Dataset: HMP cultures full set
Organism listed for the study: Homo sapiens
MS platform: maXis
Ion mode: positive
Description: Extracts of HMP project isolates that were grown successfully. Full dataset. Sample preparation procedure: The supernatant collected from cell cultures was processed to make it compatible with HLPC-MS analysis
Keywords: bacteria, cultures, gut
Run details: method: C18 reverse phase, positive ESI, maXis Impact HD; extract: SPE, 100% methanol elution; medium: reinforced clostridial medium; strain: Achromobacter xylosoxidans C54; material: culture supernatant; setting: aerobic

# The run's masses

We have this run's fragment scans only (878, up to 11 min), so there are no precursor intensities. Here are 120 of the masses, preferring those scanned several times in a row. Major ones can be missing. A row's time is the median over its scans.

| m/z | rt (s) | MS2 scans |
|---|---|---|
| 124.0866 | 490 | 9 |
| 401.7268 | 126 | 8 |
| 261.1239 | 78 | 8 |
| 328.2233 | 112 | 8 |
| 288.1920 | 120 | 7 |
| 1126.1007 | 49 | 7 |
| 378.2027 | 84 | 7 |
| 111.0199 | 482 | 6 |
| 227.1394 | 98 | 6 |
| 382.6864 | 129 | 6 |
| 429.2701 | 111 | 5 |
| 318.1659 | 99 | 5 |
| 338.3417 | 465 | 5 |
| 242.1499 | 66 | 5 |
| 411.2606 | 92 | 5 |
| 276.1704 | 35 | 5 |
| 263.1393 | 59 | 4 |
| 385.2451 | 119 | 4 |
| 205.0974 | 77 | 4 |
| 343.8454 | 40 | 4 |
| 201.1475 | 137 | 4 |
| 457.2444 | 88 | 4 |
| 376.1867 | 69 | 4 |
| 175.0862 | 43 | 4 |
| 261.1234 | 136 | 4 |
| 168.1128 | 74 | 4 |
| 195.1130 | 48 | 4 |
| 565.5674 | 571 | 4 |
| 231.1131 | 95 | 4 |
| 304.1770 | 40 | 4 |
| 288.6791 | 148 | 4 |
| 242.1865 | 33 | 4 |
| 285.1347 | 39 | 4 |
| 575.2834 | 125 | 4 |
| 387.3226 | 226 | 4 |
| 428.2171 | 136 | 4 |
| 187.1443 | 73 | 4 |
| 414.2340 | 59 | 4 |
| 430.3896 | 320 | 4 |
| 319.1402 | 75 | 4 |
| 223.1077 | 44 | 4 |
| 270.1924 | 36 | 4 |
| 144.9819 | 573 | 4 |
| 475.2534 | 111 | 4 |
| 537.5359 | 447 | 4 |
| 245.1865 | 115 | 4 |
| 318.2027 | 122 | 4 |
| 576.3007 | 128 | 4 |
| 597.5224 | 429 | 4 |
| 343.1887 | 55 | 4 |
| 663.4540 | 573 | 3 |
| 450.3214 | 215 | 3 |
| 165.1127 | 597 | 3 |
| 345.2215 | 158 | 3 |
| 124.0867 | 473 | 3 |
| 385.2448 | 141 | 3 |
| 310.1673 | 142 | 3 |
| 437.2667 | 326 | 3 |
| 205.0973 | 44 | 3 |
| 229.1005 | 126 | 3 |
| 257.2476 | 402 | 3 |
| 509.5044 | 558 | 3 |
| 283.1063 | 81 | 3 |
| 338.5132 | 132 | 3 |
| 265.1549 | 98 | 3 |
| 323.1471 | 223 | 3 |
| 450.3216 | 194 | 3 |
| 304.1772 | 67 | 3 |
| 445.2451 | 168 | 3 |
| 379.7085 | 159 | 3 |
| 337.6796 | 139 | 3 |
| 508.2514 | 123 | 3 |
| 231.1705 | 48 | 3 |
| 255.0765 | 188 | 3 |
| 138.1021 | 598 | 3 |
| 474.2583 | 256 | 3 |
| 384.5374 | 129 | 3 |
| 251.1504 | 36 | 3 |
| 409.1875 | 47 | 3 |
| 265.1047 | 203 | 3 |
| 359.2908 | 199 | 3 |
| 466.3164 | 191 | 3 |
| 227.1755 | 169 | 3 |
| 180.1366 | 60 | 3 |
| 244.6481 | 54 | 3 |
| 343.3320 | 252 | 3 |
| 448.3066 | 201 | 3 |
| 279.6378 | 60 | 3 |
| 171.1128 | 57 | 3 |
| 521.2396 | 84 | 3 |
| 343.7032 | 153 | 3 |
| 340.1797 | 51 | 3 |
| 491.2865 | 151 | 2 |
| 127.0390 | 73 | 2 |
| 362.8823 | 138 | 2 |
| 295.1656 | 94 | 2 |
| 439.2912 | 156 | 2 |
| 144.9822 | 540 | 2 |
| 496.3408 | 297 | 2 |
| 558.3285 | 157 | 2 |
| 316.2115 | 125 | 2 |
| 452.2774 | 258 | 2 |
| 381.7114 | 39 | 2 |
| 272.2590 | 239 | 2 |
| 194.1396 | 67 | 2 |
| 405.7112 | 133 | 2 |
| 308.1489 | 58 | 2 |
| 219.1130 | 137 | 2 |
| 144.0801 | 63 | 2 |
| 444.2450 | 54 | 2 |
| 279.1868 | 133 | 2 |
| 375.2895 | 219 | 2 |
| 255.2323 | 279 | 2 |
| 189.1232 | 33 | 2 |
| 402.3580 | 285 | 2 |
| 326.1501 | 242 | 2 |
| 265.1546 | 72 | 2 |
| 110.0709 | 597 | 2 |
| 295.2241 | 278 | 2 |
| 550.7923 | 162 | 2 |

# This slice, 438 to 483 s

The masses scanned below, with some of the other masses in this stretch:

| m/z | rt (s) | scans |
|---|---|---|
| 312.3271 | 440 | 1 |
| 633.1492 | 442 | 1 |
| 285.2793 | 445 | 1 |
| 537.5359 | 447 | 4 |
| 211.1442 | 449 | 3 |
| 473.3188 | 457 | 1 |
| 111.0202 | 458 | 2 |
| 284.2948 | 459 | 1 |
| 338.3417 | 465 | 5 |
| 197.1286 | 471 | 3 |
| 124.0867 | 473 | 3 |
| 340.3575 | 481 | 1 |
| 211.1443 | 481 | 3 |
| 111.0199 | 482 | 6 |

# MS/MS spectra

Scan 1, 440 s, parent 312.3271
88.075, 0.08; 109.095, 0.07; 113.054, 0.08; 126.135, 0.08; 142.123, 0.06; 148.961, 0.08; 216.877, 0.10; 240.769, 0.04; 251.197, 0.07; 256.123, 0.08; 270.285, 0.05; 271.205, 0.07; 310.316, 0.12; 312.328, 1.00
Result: Best ion formula, uncertain: C20H42NO+. A better scan would help confirm this.

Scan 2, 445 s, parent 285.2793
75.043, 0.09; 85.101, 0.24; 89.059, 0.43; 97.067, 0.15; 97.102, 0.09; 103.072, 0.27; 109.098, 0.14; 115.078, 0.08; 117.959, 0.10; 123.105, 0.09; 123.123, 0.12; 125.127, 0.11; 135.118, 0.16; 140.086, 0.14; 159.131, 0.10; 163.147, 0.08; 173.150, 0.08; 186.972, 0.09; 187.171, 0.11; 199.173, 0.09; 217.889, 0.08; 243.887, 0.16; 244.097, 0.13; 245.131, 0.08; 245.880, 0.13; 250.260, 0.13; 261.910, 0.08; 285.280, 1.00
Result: A weak lead: FA 18:0, C18H36O2, [M+H]+.

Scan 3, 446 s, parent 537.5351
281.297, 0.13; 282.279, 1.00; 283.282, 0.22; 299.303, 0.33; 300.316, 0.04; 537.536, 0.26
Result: [M+H]+ of C34H68N2O2; a weak lead is N-[2-(hexadecanoylamino)ethyl]hexadecanamide, CCCCCCCCCCCCCCCC(=O)NCCNC(=O)CCCCCCCCCCCCCCC or something close to it. Likely class: Fatty Acyls. A better scan would help confirm this.
Peaks:
281.297 C18H37N2+
282.279 C18H36NO+
299.303 C18H39N2O+
537.536 C34H69N2O2+ (precursor)

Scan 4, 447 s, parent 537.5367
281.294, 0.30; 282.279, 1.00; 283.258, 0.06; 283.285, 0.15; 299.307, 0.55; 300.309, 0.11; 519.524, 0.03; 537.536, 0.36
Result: [M+H]+ of C34H68N2O2; a weak lead is N-[2-(hexadecanoylamino)ethyl]hexadecanamide, CCCCCCCCCCCCCCCC(=O)NCCNC(=O)CCCCCCCCCCCCCCC or something close to it. Likely class: Fatty Acyls.
Peaks:
281.294 C18H37N2+
282.279 C18H36NO+
299.307 C18H39N2O+
537.536 C34H69N2O2+ (precursor)

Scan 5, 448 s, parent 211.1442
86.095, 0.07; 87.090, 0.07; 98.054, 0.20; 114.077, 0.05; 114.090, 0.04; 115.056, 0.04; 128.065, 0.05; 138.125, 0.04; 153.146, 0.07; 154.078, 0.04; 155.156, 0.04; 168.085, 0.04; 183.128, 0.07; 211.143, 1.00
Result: Best ion formula, uncertain: C11H19N2O2+.

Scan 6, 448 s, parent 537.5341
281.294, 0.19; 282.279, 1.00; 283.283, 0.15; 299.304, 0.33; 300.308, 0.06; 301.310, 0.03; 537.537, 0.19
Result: [M+H]+ of C34H68N2O2; a weak lead is N-[2-(hexadecanoylamino)ethyl]hexadecanamide, CCCCCCCCCCCCCCCC(=O)NCCNC(=O)CCCCCCCCCCCCCCC or something close to it. Likely class: Fatty Acyls. A better scan would help confirm this.
Peaks:
281.294 C18H37N2+
282.279 C18H36NO+
299.304 C18H39N2O+
537.537 C34H69N2O2+ (precursor)

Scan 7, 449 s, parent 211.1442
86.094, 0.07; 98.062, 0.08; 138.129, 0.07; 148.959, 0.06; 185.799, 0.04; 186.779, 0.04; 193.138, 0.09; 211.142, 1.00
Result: Ion C11H19N2O2+, likely [M+H]+ of C11H18N2O2; structure open.

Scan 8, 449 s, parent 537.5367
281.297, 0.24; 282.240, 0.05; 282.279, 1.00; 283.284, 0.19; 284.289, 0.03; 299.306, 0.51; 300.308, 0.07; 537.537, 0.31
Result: [M+H]+ of C34H68N2O2; a weak lead is N-[2-(hexadecanoylamino)ethyl]hexadecanamide, CCCCCCCCCCCCCCCC(=O)NCCNC(=O)CCCCCCCCCCCCCCC or something close to it. Likely class: Fatty Acyls.
Peaks:
281.297 C18H37N2+
282.240 C17H32NO2+
282.279 C18H36NO+
299.306 C18H39N2O+
537.537 C34H69N2O2+ (precursor)

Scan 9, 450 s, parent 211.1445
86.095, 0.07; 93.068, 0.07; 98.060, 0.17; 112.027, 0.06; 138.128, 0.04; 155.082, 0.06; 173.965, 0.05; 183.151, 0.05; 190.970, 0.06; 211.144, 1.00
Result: Ion C11H19N2O2+, likely [M+H]+ of C11H18N2O2; structure open.
Peaks:
86.095 C5H12N+ loss of C6H7NO2
98.060 C5H8NO+ loss of C6H11NO
112.027 C4H4N2O2+•
138.128 C9H16N+ loss of C2H3NO2
155.082 C7H11N2O2+ loss of C4H8
211.144 C11H19N2O2+ (precursor)
Chance of each structure for C11H18N2O2 [M+H]+:
Cyclo(proline-leucine), CC(C)CC1NC(=O)C2CCCN2C1=O (0.10)
something else (0.90)

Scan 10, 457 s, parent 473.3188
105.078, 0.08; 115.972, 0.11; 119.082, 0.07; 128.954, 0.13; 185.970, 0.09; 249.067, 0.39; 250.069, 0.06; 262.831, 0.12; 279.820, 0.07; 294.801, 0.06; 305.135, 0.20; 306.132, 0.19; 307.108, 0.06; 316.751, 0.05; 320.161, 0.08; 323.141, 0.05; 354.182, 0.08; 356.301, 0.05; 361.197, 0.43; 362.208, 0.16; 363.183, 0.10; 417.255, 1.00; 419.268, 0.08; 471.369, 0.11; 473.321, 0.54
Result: Composition C29H46O3P+; not identified further. A better scan would help confirm this.

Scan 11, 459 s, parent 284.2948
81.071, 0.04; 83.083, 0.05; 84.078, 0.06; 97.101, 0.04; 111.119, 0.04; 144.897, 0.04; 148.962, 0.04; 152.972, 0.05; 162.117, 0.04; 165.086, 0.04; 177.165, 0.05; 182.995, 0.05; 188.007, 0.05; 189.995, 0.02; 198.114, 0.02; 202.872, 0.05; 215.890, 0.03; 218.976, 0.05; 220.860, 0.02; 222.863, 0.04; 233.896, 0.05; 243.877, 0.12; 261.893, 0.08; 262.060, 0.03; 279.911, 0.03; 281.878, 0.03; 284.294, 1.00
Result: Best ion formula, uncertain: C18H38NO+.

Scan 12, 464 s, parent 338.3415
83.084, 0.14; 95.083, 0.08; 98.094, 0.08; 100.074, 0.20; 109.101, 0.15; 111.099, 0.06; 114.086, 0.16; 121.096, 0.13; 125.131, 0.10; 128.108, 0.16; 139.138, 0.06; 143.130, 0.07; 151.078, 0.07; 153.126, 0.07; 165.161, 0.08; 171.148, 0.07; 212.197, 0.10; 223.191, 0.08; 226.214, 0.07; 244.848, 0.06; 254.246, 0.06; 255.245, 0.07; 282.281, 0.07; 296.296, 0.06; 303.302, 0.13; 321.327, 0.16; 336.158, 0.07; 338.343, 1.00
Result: Best ion formula, uncertain: C22H44NO+.

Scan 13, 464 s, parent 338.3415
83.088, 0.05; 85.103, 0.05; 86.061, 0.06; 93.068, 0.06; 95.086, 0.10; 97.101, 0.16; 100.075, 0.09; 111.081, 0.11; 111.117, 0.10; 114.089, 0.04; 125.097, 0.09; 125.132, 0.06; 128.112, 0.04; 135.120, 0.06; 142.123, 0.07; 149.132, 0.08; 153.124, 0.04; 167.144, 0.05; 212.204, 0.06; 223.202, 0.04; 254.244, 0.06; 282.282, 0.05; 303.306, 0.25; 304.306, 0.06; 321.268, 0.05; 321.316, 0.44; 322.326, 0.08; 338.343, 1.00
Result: A weak lead: FA 22:1 amide, C22H43NO, [M+H]+.
Peaks:
86.061 C4H8NO+
95.086 C7H11+
97.101 C7H13+
100.075 C5H10NO+
111.081 C7H11O+
111.117 C8H15+
125.097 C8H13O+
125.132 C9H17+
142.123 C8H16NO+ loss of C14H28
149.132 C11H17+
167.144 C11H19O+ loss of C11H25N
303.306 C22H39+ loss of H2O + NH3
321.316 C22H41O+ loss of NH3
338.343 C22H44NO+ (precursor)

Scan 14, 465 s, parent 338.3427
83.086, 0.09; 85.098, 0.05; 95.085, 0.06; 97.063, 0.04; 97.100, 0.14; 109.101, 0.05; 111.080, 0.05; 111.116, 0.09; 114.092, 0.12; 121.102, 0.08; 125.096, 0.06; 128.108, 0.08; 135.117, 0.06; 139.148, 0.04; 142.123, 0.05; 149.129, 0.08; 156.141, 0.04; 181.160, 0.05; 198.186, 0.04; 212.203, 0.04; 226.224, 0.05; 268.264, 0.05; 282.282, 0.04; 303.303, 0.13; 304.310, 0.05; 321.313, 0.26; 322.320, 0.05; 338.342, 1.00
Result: Ion C22H44NO+, likely [M+H]+ of C22H43NO; structure open. Likely class: Fatty Acyls.
Peaks:
83.086 C6H11+
95.085 C7H11+
97.100 C7H13+
109.101 C8H13+
111.080 C7H11O+
111.116 C8H15+
114.092 C6H12NO+
121.102 C9H13+
125.096 C8H13O+
135.117 C10H15+
139.148 C10H19+ loss of C12H25NO
142.123 C8H16NO+ loss of C14H28
198.186 C12H24NO+ loss of C10H20
268.264 C17H34NO+ loss of C5H10
303.303 C22H39+ loss of H2O + NH3
321.313 C22H41O+ loss of NH3
338.342 C22H44NO+ (precursor)

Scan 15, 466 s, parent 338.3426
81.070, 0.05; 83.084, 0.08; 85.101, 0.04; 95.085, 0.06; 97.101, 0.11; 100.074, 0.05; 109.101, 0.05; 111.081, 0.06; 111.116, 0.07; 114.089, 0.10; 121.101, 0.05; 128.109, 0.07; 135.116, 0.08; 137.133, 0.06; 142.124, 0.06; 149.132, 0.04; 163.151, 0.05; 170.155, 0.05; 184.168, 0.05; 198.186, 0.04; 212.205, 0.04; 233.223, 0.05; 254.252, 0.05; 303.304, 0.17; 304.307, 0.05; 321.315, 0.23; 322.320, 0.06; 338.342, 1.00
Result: A weak lead: FA 22:1 amide, C22H43NO, [M+H]+.
Peaks:
81.070 C6H9+
85.101 C6H13+
95.085 C7H11+
97.101 C7H13+
100.074 C5H10NO+
109.101 C8H13+
111.081 C7H11O+
111.116 C8H15+
121.101 C9H13+
135.116 C10H15+
137.133 C10H17+
142.124 C8H16NO+ loss of C14H28
149.132 C11H17+
170.155 C10H20NO+ loss of C12H24
198.186 C12H24NO+ loss of C10H20
303.304 C22H39+ loss of H2O + NH3
321.315 C22H41O+ loss of NH3
338.342 C22H44NO+ (precursor)

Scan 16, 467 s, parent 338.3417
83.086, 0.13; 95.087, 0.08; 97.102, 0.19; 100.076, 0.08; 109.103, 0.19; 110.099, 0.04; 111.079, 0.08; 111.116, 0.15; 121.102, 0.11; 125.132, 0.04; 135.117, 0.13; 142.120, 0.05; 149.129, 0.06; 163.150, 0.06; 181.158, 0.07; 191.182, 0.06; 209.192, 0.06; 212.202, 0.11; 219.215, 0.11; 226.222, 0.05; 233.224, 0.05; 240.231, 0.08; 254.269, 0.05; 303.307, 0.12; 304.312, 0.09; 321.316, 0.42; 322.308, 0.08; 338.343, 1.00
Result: A weak lead: FA 22:1 amide, C22H43NO, [M+H]+.
Peaks:
83.086 C6H11+
97.102 C7H13+
100.076 C5H10NO+
111.116 C8H15+
125.132 C9H17+
135.117 C10H15+
181.158 C12H21O+ loss of C10H23N
212.202 C13H26NO+ loss of C9H18
240.231 C15H30NO+ loss of C7H14
321.316 C22H41O+ loss of NH3
322.308 C21H40NO+ loss of CH4
338.343 C22H44NO+ (precursor)

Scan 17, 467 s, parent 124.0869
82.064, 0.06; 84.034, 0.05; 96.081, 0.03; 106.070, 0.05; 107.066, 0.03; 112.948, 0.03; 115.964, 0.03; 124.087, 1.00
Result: Ion C6H10N3+, likely [M+H]+ of C6H9N3; structure open.

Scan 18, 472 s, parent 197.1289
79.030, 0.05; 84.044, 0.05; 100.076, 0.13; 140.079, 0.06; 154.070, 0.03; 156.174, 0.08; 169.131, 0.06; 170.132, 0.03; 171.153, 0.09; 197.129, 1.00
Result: Best ion formula, uncertain: C10H17N2O2+.

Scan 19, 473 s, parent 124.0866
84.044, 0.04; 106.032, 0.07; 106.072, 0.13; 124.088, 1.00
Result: Ion C6H10N3+, likely [M+H]+ of C6H9N3; structure open.

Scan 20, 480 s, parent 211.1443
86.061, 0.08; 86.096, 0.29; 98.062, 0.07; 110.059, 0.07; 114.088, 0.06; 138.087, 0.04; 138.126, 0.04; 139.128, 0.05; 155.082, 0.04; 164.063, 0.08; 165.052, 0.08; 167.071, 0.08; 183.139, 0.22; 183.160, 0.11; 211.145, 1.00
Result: Ion C11H19N2O2+, likely [M+H]+ of C11H18N2O2; structure open.

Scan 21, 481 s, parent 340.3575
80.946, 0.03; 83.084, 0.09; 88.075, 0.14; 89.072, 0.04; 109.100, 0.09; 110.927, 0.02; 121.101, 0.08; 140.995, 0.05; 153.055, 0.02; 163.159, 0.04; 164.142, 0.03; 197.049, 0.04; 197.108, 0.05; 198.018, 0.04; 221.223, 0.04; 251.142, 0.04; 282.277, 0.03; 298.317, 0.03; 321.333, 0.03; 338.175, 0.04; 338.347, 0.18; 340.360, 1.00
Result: Best ion formula, uncertain: C22H46NO+. A better scan would help confirm this.

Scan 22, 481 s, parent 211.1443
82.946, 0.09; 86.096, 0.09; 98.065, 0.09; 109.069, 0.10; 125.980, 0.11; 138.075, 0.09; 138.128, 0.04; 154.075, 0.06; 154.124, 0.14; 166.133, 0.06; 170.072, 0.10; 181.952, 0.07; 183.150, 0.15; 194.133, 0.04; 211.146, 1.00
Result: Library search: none. No confident formula. Losses from the precursor: CO to 183.150. Small ions: 138.128 C9H16N+, 86.096 C5H12N+.

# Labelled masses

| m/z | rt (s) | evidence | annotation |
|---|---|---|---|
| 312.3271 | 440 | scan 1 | tentatively C20H42NO+ |
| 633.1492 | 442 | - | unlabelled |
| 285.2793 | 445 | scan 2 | tentatively FA 18:0, C18H36O2 [M+H]+ |
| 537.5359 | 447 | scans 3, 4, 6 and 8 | tentatively N-[2-(hexadecanoylamino)ethyl]hexadecanamide or an isomer, C34H68N2O2 [M+H]+, usually a lab contaminant |
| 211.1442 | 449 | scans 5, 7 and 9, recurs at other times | probably C11H18N2O2 [M+H]+ (perhaps background, or a peak's tail) |
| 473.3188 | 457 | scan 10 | probably C29H46O3P+ |
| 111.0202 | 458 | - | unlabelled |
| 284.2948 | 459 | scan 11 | tentatively C18H38NO+ |
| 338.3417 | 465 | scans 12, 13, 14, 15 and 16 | tentatively FA 22:1 amide, C22H43NO [M+H]+, usually a lab contaminant |
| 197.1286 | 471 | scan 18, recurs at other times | tentatively C10H17N2O2+ (perhaps background, or a peak's tail) |
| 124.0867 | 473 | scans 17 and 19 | probably C6H9N3 [M+H]+ |
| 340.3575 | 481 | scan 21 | tentatively C22H46NO+ |
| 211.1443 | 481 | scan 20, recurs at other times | probably C11H18N2O2 [M+H]+ (perhaps background, or a peak's tail) |
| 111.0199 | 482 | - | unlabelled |